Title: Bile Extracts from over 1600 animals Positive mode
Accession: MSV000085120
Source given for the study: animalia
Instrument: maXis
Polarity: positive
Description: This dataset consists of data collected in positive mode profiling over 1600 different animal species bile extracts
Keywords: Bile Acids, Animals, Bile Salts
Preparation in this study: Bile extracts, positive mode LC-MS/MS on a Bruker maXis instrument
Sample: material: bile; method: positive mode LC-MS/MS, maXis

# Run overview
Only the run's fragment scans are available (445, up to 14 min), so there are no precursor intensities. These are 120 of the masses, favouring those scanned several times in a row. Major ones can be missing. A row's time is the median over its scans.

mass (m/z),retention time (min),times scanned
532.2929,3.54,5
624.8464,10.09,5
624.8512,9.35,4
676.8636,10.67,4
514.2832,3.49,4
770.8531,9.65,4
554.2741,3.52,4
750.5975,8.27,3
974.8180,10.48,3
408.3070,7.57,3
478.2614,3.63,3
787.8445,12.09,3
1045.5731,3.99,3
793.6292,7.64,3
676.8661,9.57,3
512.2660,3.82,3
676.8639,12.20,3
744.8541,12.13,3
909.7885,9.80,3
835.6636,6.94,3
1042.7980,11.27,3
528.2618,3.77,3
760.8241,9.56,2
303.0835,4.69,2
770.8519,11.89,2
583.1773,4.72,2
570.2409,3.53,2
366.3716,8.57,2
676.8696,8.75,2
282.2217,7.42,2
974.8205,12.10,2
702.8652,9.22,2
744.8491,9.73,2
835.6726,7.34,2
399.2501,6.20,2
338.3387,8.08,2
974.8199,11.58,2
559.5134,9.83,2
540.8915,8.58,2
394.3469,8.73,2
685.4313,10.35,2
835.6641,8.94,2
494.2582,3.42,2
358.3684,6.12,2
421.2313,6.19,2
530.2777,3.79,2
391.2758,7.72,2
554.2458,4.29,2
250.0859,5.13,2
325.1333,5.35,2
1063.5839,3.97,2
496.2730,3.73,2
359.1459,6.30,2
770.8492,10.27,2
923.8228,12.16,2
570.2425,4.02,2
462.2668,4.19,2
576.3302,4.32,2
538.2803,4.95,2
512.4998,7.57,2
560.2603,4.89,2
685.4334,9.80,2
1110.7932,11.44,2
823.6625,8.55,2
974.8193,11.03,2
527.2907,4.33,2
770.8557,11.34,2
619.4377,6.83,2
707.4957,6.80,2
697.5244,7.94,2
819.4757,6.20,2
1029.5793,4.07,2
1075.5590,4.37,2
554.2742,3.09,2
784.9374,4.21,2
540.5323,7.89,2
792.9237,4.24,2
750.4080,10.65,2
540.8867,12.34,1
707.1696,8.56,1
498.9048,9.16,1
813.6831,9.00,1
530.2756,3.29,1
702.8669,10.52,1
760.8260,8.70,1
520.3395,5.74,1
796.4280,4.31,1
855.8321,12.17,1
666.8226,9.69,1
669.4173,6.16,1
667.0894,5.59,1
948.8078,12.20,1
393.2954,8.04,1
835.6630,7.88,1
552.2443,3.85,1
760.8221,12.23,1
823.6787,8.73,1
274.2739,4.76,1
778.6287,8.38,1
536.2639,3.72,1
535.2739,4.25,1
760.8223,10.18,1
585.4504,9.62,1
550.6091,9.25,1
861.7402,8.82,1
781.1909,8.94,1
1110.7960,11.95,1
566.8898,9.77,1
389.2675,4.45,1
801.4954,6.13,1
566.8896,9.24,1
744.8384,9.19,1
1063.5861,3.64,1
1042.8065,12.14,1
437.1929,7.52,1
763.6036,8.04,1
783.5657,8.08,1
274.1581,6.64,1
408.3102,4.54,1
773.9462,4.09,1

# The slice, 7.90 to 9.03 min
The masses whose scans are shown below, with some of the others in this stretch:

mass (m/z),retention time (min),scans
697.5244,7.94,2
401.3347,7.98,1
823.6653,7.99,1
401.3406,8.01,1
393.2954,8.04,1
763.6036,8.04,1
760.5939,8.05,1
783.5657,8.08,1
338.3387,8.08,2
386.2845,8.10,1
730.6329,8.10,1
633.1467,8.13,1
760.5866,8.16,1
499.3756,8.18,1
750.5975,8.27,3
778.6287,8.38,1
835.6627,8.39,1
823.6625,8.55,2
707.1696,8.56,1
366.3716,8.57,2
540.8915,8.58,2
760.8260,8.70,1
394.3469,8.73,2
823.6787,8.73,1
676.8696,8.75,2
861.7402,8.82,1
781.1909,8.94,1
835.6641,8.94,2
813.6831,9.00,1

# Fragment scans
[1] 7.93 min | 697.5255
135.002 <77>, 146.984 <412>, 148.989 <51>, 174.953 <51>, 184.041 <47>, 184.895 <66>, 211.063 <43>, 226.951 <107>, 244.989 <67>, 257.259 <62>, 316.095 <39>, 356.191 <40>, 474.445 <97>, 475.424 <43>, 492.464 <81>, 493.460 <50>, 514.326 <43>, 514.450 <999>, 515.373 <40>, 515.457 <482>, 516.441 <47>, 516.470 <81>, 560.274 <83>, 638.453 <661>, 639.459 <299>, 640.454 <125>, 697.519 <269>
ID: Probably SM 32:1;O2, C37H75N2O6P, as [M+Na]+. A better scan would help confirm this.
Peak formulas, by exact mass:
  257.259: C15H33N2O+
  514.326: C25H50NNaO6P+
  516.441: C31H59NNaO3+
  638.453: C34H66NNaO6P+ (C3H9N lost)

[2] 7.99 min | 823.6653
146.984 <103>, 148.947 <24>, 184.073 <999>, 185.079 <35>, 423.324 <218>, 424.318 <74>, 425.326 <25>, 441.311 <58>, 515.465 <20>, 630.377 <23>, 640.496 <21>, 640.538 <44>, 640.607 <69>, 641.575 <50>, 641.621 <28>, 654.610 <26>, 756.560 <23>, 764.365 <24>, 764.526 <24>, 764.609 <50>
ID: Ion C48H92N2O6P+, likely [M+H]+ of C48H91N2O6P; structure open.
Peak formulas, by exact mass:
  146.984: C4H4O4P+
  184.073: C5H15NO4P+
  640.607: C43H78NO2+

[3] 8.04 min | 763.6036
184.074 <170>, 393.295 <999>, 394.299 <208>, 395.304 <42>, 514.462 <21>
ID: The ion is C44H84NaO8+.
Peak formulas, by exact mass:
  393.295: C22H42NaO4+

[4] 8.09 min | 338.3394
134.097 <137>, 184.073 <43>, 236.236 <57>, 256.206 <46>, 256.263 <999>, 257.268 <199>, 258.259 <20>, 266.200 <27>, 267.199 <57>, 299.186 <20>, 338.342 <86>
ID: Ion C22H44NO+, likely [M+H]+ of C22H43NO; structure open. A better scan would help confirm this.
Peak formulas, by exact mass:
  236.236: C16H30N+
  256.263: C16H34NO+ (C6H10 lost)
  338.342: precursor

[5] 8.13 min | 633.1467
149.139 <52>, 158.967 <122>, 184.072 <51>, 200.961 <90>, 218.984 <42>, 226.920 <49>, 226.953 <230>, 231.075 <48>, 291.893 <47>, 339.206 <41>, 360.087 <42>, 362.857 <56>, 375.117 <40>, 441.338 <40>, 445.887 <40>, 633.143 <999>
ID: Likely siloxane background ion. A better scan would help confirm this.

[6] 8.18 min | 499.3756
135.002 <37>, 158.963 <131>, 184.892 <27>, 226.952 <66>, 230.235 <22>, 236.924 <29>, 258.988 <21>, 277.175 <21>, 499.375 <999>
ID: Tentative composition C30H52NaO4+. This ion alone may not settle the call.

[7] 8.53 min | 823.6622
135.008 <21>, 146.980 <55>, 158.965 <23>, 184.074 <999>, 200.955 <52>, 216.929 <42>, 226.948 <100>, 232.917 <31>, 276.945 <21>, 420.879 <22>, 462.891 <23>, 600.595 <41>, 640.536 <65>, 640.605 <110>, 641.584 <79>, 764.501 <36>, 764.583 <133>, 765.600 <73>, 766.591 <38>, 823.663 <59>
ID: A weak lead: SM 43:4;O2, C48H91N2O6P, [M+H]+. A better scan would help confirm this.
Peak formulas, by exact mass:
  184.074: C5H15NO4P+
  640.605: C43H78NO2+
  765.600: C44H82N2O6P+ (C4H10 lost)
  823.663: precursor

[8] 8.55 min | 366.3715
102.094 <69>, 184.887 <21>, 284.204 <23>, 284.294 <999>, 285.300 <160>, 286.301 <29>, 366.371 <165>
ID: [M+H]+ of C24H47NO; probably N-cyclohexyloctadecanamide, CCCCCCCCCCCCCCCCCC(=O)NC1CCCCC1 or a near isomer.
Peak formulas, by exact mass:
  284.294: C18H38NO+ (C6H10 lost)
  366.371: precursor

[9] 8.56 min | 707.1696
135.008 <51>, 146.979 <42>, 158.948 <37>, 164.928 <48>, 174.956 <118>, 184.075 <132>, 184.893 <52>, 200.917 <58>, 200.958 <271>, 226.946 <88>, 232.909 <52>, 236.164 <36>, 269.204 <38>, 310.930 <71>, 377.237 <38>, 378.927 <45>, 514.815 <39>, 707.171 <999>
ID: Likely siloxane background ion. A better scan would help confirm this.

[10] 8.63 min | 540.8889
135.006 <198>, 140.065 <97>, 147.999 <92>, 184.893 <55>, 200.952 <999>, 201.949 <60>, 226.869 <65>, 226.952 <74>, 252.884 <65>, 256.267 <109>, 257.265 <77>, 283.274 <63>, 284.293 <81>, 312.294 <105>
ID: Likely inorganic or metal-containing ion.

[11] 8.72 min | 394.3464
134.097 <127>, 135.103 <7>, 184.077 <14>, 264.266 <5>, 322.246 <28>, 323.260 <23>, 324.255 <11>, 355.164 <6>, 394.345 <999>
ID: Tentatively DODPA, CC(C)(C)CC(C)(C)c1ccc(Nc2ccc(C(C)(C)CC(C)(C)C)cc2)cc1 (C28H43N, [M+H]+).
Ranked candidates for C28H43N [M+H]+:
  DODPA, CC(C)(C)CC(C)(C)c1ccc(Nc2ccc(C(C)(C)CC(C)(C)C)cc2)cc1, p=69%
  CCCCCC(C)(C)c1ccc(Nc2ccc(C(C)(C)CCCCC)cc2)cc1, p=12%
  CCC(C)(C)C(C)(C)c1ccc(Nc2ccc(C(C)(C)C(C)(C)CC)cc2)cc1, p=4%
  other, p=15%
Peak formulas, by exact mass:
  134.097: C9H12N+
  264.266: C18H34N+
  394.345: precursor

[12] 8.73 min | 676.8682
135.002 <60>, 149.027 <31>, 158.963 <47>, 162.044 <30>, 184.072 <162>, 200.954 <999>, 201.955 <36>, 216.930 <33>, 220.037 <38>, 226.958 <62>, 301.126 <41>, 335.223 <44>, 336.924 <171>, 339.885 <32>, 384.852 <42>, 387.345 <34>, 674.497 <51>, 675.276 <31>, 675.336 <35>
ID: Likely inorganic or metal-containing ion.

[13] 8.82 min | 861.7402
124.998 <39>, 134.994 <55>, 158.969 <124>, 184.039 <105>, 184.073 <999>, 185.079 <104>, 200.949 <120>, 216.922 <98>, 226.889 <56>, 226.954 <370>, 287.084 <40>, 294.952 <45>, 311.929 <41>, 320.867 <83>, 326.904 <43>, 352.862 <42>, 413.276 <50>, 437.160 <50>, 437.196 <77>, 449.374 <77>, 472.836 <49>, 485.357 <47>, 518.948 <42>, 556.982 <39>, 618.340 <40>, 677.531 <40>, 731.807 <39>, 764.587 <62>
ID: Tentative composition C49H102N2O7P+.
Peak formulas, by exact mass:
  158.969: CH4O7P+
  184.073: C5H15NO4P+
  485.357: C24H54O7P+
  677.531: C36H74N2O7P+

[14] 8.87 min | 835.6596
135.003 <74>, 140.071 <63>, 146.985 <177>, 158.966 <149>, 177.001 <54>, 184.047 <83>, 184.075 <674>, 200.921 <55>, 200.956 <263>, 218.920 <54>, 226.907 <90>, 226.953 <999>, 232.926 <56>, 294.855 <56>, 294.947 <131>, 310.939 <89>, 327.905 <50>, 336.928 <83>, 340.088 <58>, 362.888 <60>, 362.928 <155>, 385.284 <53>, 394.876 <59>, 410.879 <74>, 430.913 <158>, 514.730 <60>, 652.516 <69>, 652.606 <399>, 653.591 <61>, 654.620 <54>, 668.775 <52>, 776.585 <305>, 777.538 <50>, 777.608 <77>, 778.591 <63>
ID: The ion is C47H93N2NaO6P+. A better scan would help confirm this.

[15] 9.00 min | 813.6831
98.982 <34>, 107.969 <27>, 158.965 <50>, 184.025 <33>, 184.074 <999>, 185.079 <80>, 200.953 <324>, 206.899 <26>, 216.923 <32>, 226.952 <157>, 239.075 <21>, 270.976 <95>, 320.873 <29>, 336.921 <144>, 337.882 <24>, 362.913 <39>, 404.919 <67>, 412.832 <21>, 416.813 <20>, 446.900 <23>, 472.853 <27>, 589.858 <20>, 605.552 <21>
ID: [M+H]+ of SM 42:2;O2, C47H93N2O6P (rule-based lipid annotation).
Peak formulas, by exact mass:
  184.074: C5H15NO4P+

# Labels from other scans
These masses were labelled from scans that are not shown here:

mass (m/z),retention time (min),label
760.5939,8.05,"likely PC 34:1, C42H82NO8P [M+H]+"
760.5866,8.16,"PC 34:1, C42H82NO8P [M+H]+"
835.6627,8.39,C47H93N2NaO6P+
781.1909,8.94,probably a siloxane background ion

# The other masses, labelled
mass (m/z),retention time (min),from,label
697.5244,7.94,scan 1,"likely SM 32:1;O2, C37H75N2O6P [M+Na]+"
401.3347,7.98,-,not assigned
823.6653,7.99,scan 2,probably C48H91N2O6P [M+H]+
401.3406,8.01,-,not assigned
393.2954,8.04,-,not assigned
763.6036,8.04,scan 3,C44H84NaO8+
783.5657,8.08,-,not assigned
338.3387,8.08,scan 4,probably C22H43NO [M+H]+
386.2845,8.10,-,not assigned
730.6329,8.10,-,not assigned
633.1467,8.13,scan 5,probably a siloxane background ion
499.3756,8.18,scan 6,tentatively C30H52NaO4+
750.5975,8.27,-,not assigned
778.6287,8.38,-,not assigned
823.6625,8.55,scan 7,"tentatively SM 43:4;O2, C48H91N2O6P [M+H]+"
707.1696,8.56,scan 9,probably a siloxane background ion
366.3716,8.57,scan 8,"likely N-cyclohexyloctadecanamide or an isomer, C24H47NO [M+H]+, usually a lab contaminant"
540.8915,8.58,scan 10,probably an inorganic or metal-containing ion
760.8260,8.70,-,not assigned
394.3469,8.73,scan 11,"tentatively DODPA, C28H43N [M+H]+, usually a lab contaminant"
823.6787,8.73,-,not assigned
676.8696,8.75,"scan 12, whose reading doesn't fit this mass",not assigned
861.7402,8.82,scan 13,tentatively C49H102N2O7P+
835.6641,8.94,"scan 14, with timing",probably [M+Na]+ of the molecule that gives 813.6831 (SM 42:2;O2)
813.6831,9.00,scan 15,"SM 42:2;O2, C47H93N2O6P [M+H]+"

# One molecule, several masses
- At 9.00 min, 2 masses probably come from one molecule, SM 42:2;O2 (C47H93N2O6P): 813.6831 [M+H]+ and 835.6641 [M+Na]+.